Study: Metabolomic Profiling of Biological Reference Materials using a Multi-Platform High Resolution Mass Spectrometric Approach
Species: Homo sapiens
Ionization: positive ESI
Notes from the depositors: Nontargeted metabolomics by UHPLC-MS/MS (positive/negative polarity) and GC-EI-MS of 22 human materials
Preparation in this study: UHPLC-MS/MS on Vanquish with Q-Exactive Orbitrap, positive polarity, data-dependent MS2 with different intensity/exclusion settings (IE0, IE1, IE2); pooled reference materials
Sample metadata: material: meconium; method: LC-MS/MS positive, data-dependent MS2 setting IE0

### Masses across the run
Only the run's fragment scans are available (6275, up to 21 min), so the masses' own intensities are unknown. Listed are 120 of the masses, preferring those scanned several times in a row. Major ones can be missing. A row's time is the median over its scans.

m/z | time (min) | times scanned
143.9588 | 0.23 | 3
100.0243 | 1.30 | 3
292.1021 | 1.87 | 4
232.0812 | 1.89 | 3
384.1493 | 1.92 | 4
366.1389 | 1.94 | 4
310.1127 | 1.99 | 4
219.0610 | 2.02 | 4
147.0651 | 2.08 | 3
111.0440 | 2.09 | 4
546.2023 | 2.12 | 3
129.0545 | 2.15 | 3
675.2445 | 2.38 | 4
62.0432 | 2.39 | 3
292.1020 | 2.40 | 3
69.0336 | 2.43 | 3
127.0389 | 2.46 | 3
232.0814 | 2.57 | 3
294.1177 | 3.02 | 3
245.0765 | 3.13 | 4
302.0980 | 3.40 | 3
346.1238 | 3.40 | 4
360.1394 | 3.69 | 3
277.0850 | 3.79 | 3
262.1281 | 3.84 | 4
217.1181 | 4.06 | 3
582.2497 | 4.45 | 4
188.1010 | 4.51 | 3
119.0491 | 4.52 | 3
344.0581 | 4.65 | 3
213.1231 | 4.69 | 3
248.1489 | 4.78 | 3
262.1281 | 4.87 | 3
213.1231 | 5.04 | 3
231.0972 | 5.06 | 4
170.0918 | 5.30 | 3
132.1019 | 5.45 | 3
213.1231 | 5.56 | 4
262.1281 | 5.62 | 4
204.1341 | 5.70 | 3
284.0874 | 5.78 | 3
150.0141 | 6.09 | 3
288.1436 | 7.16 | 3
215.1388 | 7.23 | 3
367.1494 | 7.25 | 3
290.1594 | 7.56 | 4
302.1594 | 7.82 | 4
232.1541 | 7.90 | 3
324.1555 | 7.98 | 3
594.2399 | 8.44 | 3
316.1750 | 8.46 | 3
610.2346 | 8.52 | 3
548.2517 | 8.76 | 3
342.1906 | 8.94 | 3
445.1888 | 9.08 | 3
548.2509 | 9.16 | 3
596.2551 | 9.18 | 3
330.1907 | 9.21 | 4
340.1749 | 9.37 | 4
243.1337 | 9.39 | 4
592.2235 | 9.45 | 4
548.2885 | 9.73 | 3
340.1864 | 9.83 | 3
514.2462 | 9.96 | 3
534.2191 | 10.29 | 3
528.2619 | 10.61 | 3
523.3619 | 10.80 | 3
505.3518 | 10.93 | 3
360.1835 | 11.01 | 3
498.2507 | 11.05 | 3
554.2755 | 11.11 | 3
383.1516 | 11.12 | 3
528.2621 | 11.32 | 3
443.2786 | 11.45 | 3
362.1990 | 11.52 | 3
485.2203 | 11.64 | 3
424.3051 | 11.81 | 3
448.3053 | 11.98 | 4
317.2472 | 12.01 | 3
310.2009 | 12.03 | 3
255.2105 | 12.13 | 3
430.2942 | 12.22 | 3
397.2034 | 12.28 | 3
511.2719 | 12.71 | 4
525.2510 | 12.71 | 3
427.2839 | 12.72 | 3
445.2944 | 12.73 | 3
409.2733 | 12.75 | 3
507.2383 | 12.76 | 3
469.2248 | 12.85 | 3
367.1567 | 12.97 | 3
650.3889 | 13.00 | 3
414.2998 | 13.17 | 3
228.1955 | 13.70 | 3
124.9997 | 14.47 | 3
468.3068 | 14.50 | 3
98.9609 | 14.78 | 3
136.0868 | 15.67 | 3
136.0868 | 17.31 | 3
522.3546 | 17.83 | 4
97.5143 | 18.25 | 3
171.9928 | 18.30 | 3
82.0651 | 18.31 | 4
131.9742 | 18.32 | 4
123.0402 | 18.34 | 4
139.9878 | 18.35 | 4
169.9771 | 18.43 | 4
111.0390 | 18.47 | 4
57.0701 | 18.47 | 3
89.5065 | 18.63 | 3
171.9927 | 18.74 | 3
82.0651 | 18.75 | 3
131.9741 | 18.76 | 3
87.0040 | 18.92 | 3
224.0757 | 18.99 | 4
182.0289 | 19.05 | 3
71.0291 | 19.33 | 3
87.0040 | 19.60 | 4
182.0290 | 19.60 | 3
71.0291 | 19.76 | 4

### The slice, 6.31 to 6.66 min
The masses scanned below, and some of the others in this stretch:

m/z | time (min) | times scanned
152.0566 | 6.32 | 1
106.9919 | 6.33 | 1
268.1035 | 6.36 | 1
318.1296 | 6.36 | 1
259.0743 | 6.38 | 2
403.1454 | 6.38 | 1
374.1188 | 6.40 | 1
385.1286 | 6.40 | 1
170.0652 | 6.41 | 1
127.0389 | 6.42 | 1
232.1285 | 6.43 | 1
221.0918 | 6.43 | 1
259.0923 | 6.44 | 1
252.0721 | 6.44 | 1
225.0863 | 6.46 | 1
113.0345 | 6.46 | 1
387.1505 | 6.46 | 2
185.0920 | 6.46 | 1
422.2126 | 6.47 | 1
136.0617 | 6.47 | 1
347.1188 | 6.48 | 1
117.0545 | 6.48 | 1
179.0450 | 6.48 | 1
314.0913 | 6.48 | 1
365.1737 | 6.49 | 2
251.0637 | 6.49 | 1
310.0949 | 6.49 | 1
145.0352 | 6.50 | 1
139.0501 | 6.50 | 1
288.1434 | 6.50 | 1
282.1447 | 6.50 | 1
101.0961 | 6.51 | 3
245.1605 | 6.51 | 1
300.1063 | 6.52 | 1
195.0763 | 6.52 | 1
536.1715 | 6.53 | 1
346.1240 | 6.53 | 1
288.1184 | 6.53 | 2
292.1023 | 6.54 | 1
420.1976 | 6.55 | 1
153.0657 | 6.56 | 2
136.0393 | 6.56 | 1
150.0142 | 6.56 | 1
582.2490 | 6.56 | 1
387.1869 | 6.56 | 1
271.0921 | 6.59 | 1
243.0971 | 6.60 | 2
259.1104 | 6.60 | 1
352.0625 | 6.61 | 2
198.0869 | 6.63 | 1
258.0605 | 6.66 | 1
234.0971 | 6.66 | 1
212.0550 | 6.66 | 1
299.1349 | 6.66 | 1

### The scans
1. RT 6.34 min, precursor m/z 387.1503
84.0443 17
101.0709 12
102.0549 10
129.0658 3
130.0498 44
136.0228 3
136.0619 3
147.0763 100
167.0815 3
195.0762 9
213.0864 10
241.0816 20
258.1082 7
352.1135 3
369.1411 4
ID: Ion formula C15H23N4O8+; adduct and structure open. (p = 0.99).
Fragment ions: 84.0443 C4H6NO+ | 101.0709 C4H9N2O+ | 102.0549 C4H8NO2+ | 130.0498 C5H8NO3+ | 147.0763 C5H11N2O3+ | 195.0762 C9H11N2O3+ | 213.0864 C9H13N2O4+ | 241.0816 C10H13N2O5+ | 258.1082 C10H16N3O5+
Candidates, with the chance of each: 20% Glu-Glu-Gln, NC(=O)CCC(NC(=O)C(CCC(=O)O)NC(=O)C(N)CCC(=O)O)C(=O)O as [M+H-H2O]+ | 9% NC(=O)CCC(NC(=O)C(CCC(=O)O)NC(=O)C1CCC(=O)N1)C(=O)O as [M+H]+ (in silico) | 71% something else

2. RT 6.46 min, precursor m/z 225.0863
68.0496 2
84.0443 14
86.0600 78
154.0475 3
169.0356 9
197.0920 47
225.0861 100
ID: Ion formula C10H13N2O4+; adduct and structure open. (p = 1.00). Class: Carboxylic acids and derivatives.
Fragment ions: 84.0443 C4H6NO+ | 86.0600 C4H8NO+ | 197.0920 C9H13N2O3+ (loss of CO) | 225.0861 C10H13N2O4+ precursor
Candidates, with the chance of each: 18% O=C(O)CCC1NC(=O)C2CC(O)CN2C1=O as [M+H-H2O]+ (in silico) | 5% O=C1CC2C(=O)N3CC(O)CC3C(=O)N2C1 as [M+H]+ | 77% something else

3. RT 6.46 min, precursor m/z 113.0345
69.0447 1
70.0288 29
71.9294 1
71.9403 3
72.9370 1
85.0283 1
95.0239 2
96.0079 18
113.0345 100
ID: [M+H]+ of Uracil (C4H4N2O2); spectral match. O=c1cc[nH]c(=O)[nH]1. Compound class: Organoheterocyclic compounds / Diazines.
Fragment ions: 69.0447 C3H5N2+ (loss of CO2) | 70.0288 C3H4NO+ (loss of HNCO) | 95.0239 C4H3N2O+ (loss of H2O) | 96.0079 C4H2NO2+ (loss of NH3) | 113.0345 C4H5N2O2+ precursor

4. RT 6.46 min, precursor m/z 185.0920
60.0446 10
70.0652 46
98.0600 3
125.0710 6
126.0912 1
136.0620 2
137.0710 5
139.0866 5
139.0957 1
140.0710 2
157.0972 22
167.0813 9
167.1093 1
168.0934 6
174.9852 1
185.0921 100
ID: Ion formula C8H13N2O3+; adduct and structure open. (p = 1.00). Class: Carboxylic acids and derivatives.
Fragment ions: 60.0446 C2H6NO+ | 70.0652 C4H8N+ | 98.0600 C5H8NO+ (loss of C3H5NO2) | 125.0710 C6H9N2O+ (loss of C2H4O2) | 137.0710 C7H9N2O+ (loss of CH4O2) | 139.0866 C7H11N2O+ (loss of CH2O2) | 140.0710 C7H10NO2+ (loss of CH3NO) | 157.0972 C7H13N2O2+ (loss of CO) | 167.0813 C8H11N2O2+ (loss of H2O) | 185.0921 C8H13N2O3+ precursor
Candidates for C8H12N2O3 [M+H]+, with the chance of each: 47% O=C1NC(CO)C(=O)N2CCCC12 | 53% something else

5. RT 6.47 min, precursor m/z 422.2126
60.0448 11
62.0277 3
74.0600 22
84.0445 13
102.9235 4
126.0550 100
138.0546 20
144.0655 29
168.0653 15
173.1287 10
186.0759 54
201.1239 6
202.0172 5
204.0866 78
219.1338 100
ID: Likely formula C17H31N3O9 ([M+H]+, ion C17H32N3O9+). (p = 0.91). Class: Organooxygen compounds.
Fragment ions: 60.0448 C2H6NO+ | 74.0600 C3H8NO+ | 84.0445 C4H6NO+ | 126.0550 C6H8NO2+ | 138.0546 C7H8NO2+ | 144.0655 C6H10NO3+ | 168.0653 C8H10NO3+ | 173.1287 C8H17N2O2+ | 186.0759 C8H12NO4+ | 201.1239 C9H17N2O3+ | 204.0866 C8H14NO5+ | 219.1338 C9H19N2O4+
Candidates for C17H31N3O9 [M+H]+, with the chance of each: 17% CC(=O)NC1C(OC(C)C(N)C(=O)NC(C(=O)O)C(C)C)OC(CO)C(O)C1O (in silico) | 83% something else

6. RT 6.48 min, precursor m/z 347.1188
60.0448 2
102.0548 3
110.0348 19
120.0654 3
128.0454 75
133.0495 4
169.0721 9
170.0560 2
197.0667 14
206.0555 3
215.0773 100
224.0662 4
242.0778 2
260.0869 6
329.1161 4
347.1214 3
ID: Ion formula probably C12H19N4O8+. (p = 0.51).
Fragment ions: 110.0348 C4H4N3O+ | 128.0454 C4H6N3O2+ | 169.0721 C6H9N4O2+ | 197.0667 C7H9N4O3+ | 215.0773 C7H11N4O4+ | 260.0869 C9H14N3O6+ (loss of C3H5NO2) | 347.1214 C12H19N4O8+ precursor

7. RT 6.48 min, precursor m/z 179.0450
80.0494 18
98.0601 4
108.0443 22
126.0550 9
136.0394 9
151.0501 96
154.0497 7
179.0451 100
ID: Ion formula C8H7N2O3+; adduct and structure open. (p = 0.99).
Fragment ions: 80.0494 C5H6N+ (loss of C3HNO3) | 108.0443 C6H6NO+ (loss of C2HNO2) | 136.0394 C7H6NO2+ (loss of HNCO) | 151.0501 C7H7N2O2+ (loss of CO) | 179.0451 C8H7N2O3+ precursor

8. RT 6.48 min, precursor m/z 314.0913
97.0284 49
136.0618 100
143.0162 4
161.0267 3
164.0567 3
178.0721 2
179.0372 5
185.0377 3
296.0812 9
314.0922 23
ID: C11H15N5O4S, [M+H]+: 5'-Deoxy-5'-(methylsulfinyl)adenosine or an isomer (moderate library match). c12ncnc(N)c1ncn2C1OC(CS(C)=O)C(O)C1O. Class: Nucleosides, nucleotides, and analogues > 5'-deoxyribonucleosides.
Fragment ions: 97.0284 C5H5O2+ | 136.0618 C5H6N5+ | 143.0162 C6H7O2S+ | 164.0567 C6H6N5O+ | 178.0721 C7H8N5O+ | 314.0922 C11H16N5O4S+ precursor

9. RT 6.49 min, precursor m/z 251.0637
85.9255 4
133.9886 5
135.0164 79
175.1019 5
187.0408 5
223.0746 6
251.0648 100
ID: Tentatively deoxyuridine, O=c1ccn(C2CC(O)C(CO)O2)c(=O)[nH]1 or a related isomer (C9H12N2O5, [M+Na]+). (p = 0.66).
Fragment ions: 135.0164 C4H4N2NaO2+ | 251.0648 C9H12N2NaO5+ precursor
Candidates for C9H12N2O5 [M+Na]+, with the chance of each: 49% deoxyuridine, O=c1ccn(C2CC(O)C(CO)O2)c(=O)[nH]1 | 51% something else

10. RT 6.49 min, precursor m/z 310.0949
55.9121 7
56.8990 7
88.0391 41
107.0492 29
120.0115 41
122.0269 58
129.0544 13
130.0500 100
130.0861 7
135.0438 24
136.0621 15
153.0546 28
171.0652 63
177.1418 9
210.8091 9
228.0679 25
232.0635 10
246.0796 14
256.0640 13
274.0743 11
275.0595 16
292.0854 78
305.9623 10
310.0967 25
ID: Likely formula C11H19NO7S ([M+H]+, ion C11H20NO7S+). (p = 0.96). Class: Carboxylic acids and derivatives.
Fragment ions: 88.0391 C3H6NO2+ | 107.0492 C7H7O+ | 120.0115 C3H6NO2S+ | 122.0269 C3H8NO2S+ | 129.0544 C6H9O3+ | 130.0500 C5H8NO3+ | 130.0861 C6H12NO2+ | 135.0438 C8H7O2+ | 153.0546 C8H9O3+ | 171.0652 C8H11O4+ | 228.0679 C10H14NO3S+ | 232.0635 C9H14NO4S+ (loss of C2H6O3) | 246.0796 C10H16NO4S+ (loss of CH2O2 + H2O) | 256.0640 C11H14NO4S+ (loss of 3 H2O) | 274.0743 C11H16NO5S+ (loss of 2 H2O) | 292.0854 C11H18NO6S+ (loss of H2O) | 310.0967 C11H20NO7S+ precursor

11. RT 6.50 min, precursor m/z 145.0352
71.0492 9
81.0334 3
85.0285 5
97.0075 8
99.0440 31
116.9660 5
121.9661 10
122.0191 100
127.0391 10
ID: Small ions: 99.0440 C5H7O2+, 71.0492 C4H7O+. Formula: undetermined. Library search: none.

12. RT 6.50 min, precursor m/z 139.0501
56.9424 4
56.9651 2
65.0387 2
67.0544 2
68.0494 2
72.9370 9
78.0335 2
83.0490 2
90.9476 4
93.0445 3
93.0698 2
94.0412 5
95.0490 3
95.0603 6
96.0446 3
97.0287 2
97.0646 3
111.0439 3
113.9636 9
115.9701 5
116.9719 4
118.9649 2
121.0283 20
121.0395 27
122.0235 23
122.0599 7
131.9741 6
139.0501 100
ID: Likely formula C6H6N2O2 ([M+H]+, ion C6H7N2O2+).

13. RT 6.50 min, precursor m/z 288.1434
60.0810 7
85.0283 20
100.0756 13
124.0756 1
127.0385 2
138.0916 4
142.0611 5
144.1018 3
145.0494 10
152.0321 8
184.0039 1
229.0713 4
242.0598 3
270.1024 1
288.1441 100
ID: Ion formula C13H22NO6+; adduct and structure open. (p = 0.97). Class: Fatty Acyls.
Fragment ions: 60.0810 C3H10N+ | 85.0283 C4H5O2+ | 100.0756 C5H10NO+ | 124.0756 C7H10NO+ | 127.0385 C6H7O3+ | 138.0916 C8H12NO+ | 144.1018 C7H14NO2+ | 145.0494 C6H9O4+ | 229.0713 C10H13O6+ (loss of C3H9N) | 288.1441 C13H22NO6+ precursor

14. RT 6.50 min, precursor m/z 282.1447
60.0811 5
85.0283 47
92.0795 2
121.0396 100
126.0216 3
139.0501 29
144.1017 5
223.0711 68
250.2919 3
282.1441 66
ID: Ion formula C13H20N3O4+; adduct and structure open. (p = 0.99).
Fragment ions: 60.0811 C3H10N+ | 85.0283 C4H5O2+ | 121.0396 C6H5N2O+ | 139.0501 C6H7N2O2+ | 144.1017 C7H14NO2+ | 223.0711 C10H11N2O4+ (loss of C3H9N) | 282.1441 C13H20N3O4+ precursor
Candidates for C13H20N3O4 [M]+, with the chance of each: 13% C[N+](C)(C)CC(CC(=O)O)OC(=O)C=Cc1cnc[nH]1 (in silico) | 87% something else

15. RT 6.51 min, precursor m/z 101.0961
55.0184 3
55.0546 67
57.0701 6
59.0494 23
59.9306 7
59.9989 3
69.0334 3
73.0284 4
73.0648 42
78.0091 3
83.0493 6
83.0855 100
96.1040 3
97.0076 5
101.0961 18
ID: Likely formula C6H12O ([M+H]+, ion C6H13O+). (p = 0.79).
Fragment ions: 55.0546 C4H7+ (loss of C2H6O) | 57.0701 C4H9+ (loss of C2H4O) | 59.0494 C3H7O+ (loss of C3H6) | 73.0648 C4H9O+ (loss of C2H4) | 83.0855 C6H11+ (loss of H2O) | 101.0961 C6H13O+ precursor

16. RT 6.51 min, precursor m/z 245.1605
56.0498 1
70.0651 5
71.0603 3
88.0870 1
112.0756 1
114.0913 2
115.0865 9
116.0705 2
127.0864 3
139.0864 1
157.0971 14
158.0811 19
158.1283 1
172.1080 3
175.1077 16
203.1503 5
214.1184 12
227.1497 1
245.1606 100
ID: Likely formula C10H20N4O3 ([M+H]+, ion C10H21N4O3+). (p = 0.99). Class: Carboxylic acids and derivatives.
Fragment ions: 56.0498 C3H6N+ | 70.0651 C4H8N+ | 71.0603 C3H7N2+ | 88.0870 C3H10N3+ | 112.0756 C6H10NO+ | 114.0913 C6H12NO+ | 115.0865 C5H11N2O+ | 116.0705 C5H10NO2+ | 127.0864 C6H11N2O+ | 139.0864 C7H11N2O+ | 157.0971 C7H13N2O2+ (loss of C3H8N2O) | 158.0811 C7H12NO3+ (loss of C3H9N3) | 172.1080 C7H14N3O2+ (loss of C3H7NO) | 175.1077 C7H15N2O3+ (loss of C3H6N2) | 203.1503 C8H19N4O2+ (loss of C2H2O) | 214.1184 C9H16N3O3+ (loss of CH5N) | 245.1606 C10H21N4O3+ precursor
Candidates for C10H20N4O3 [M+H]+, with the chance of each: 23% CN=C(NC)NCCCC(NC(C)=O)C(=O)O (in silico) | 77% something else

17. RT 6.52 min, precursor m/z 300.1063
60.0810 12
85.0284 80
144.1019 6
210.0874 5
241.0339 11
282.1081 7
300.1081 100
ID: Likely formula C13H17NO7 ([M+H]+, ion C13H18NO7+). (p = 0.93). Class: Furans.
Fragment ions: 60.0810 C3H10N+ | 85.0284 C4H5O2+ | 144.1019 C7H14NO2+ | 241.0339 C10H9O7+ (loss of C3H9N) | 300.1081 C13H18NO7+ precursor
Candidates for C13H17NO7 [M+H]+, with the chance of each: 20% C[N+](C)(C)CC(CC(=O)[O-])OC(=O)c1ccc(C(=O)O)o1 (in silico) | 80% something else

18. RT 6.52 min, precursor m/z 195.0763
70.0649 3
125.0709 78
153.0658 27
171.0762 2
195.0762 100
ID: Ion formula C9H11N2O3+; adduct and structure open. Possibly formed in the source. (p = 1.00).
Fragment ions: 125.0709 C6H9N2O+ (loss of C3H2O2) | 153.0658 C7H9N2O2+ (loss of C2H2O) | 195.0762 C9H11N2O3+ precursor

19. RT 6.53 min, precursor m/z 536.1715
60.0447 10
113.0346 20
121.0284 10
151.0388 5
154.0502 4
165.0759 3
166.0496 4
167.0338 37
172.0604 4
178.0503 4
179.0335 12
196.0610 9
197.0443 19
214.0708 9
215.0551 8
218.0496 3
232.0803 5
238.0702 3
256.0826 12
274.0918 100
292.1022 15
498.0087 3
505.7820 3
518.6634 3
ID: Small ions: 113.0346 C4H5N2O2+, 60.0447 C2H6NO+. Candidate ion formulas, none certain: C20H30N3O14+ 0.49. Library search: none.

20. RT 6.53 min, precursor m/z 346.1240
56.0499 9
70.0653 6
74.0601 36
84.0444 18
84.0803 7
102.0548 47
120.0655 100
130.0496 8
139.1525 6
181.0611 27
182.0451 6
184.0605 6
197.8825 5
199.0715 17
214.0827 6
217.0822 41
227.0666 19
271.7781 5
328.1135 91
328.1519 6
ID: Ion formula C13H20N3O8+; adduct and structure open. (p = 1.00).
Fragment ions: 56.0499 C3H6N+ | 70.0653 C4H8N+ | 74.0601 C3H8NO+ | 84.0444 C4H6NO+ | 84.0803 C5H10N+ | 102.0548 C4H8NO2+ | 120.0655 C4H10NO3+ | 130.0496 C5H8NO3+ | 181.0611 C8H9N2O3+ | 182.0451 C8H8NO4+ | 184.0605 C8H10NO4+ | 199.0715 C8H11N2O4+ | 214.0827 C8H12N3O4+ | 217.0822 C8H13N2O5+ | 227.0666 C9H11N2O5+ | 328.1135 C13H18N3O7+ (loss of H2O)

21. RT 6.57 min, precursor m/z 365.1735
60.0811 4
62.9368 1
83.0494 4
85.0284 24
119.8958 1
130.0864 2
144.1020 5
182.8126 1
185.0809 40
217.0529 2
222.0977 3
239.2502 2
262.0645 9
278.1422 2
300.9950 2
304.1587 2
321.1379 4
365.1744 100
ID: Likely formula C15H28N2O6S ([M+H]+, ion C15H29N2O6S+). (p = 0.70).
Fragment ions: 60.0811 C3H10N+ | 83.0494 C5H7O+ | 85.0284 C4H5O2+ | 130.0864 C6H12NO2+ | 144.1020 C7H14NO2+ | 185.0809 C9H13O4+ | 217.0529 C9H13O4S+ | 222.0977 C8H16NO6+ | 278.1422 C12H24NO4S+ (loss of C3H5NO2) | 304.1587 C14H26NO4S+ (loss of CH3NO2) | 321.1379 C14H25O6S+ (loss of CH4N2) | 365.1744 C15H29N2O6S+ precursor
Candidates for C15H28N2O6S [M+H]+, with the chance of each: 12% CC(SCC(N)C(=O)O)C(C)C(=O)OC(CC(=O)[O-])C[N+](C)(C)C (in silico) | 88% something else

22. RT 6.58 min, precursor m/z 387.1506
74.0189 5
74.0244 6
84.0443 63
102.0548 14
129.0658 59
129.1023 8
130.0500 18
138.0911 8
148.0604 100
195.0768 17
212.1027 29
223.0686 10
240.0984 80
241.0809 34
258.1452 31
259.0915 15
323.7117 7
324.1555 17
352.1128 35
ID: Likely formula C15H22N4O8 ([M+H]+, ion C15H23N4O8+). (p = 0.95).
Fragment ions: 74.0244 C2H4NO2+ | 84.0443 C4H6NO+ | 102.0548 C4H8NO2+ | 129.0658 C5H9N2O2+ | 129.1023 C6H13N2O+ | 130.0500 C5H8NO3+ | 138.0911 C8H12NO+ | 148.0604 C5H10NO4+ | 195.0768 C9H11N2O3+ | 212.1027 C9H14N3O3+ | 240.0984 C10H14N3O4+ | 241.0809 C10H13N2O5+ | 258.1452 C11H20N3O4+ | 259.0915 C10H15N2O6+ | 352.1128 C15H18N3O7+ (loss of H2O + NH3)

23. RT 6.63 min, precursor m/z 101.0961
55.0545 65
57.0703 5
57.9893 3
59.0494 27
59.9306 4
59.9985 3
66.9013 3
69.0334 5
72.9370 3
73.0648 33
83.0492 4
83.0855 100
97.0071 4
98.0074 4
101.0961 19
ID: Likely formula C6H12O ([M+H]+, ion C6H13O+). (p = 0.79).
Fragment ions: 55.0545 C4H7+ (loss of C2H6O) | 57.0703 C4H9+ (loss of C2H4O) | 59.0494 C3H7O+ (loss of C3H6) | 73.0648 C4H9O+ (loss of C2H4) | 83.0855 C6H11+ (loss of H2O) | 101.0961 C6H13O+ precursor

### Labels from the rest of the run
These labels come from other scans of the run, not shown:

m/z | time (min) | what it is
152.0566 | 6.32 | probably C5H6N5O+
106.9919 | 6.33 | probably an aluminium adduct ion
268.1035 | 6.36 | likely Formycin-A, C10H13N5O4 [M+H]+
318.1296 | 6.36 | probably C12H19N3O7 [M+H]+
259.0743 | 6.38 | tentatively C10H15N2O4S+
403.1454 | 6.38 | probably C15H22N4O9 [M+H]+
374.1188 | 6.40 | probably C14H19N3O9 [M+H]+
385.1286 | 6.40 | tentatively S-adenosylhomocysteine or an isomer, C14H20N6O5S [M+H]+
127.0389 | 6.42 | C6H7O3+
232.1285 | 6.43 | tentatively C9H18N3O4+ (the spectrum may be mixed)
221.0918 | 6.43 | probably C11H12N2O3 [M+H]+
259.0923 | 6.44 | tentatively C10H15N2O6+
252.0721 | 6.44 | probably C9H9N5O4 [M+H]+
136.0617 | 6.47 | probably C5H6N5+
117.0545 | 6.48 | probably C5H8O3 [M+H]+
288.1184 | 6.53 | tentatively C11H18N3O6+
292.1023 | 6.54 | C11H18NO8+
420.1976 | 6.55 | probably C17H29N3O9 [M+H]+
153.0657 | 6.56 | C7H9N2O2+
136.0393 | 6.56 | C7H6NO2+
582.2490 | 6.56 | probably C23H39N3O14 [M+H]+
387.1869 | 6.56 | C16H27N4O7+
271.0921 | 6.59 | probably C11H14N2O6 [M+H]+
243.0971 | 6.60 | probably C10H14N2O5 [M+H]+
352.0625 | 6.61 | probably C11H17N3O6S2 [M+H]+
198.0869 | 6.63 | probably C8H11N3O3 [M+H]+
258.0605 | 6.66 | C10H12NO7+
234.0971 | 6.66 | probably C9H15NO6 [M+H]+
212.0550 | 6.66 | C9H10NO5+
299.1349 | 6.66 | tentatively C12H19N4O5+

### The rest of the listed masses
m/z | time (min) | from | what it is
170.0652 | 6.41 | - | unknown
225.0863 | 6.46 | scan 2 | C10H13N2O4+
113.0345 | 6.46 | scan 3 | putatively Uracil, C4H4N2O2 [M+H]+
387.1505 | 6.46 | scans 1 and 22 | probably C15H22N4O8 [M+H]+
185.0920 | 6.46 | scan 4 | C8H13N2O3+
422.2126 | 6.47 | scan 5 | probably C17H31N3O9 [M+H]+
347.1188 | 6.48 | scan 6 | tentatively C12H19N4O8+
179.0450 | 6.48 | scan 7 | C8H7N2O3+
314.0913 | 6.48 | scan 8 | tentatively 5'-Deoxy-5'-(methylsulfinyl)adenosine or an isomer, C11H15N5O4S [M+H]+
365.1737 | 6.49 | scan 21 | probably C15H28N2O6S [M+H]+
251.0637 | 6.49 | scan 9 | tentatively deoxyuridine or an isomer, C9H12N2O5 [M+Na]+
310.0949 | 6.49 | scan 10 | probably C11H19NO7S [M+H]+
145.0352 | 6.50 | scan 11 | unknown
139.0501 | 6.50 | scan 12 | probably C6H6N2O2 [M+H]+
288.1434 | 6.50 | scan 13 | C13H22NO6+
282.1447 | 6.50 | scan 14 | C13H20N3O4+
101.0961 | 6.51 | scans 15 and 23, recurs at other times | probably C6H12O [M+H]+ (perhaps background, or a peak's tail)
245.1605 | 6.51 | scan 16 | probably C10H20N4O3 [M+H]+
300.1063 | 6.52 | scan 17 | probably C13H17NO7 [M+H]+
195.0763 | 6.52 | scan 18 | C9H11N2O3+
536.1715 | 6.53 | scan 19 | unknown
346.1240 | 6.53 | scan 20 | C13H20N3O8+
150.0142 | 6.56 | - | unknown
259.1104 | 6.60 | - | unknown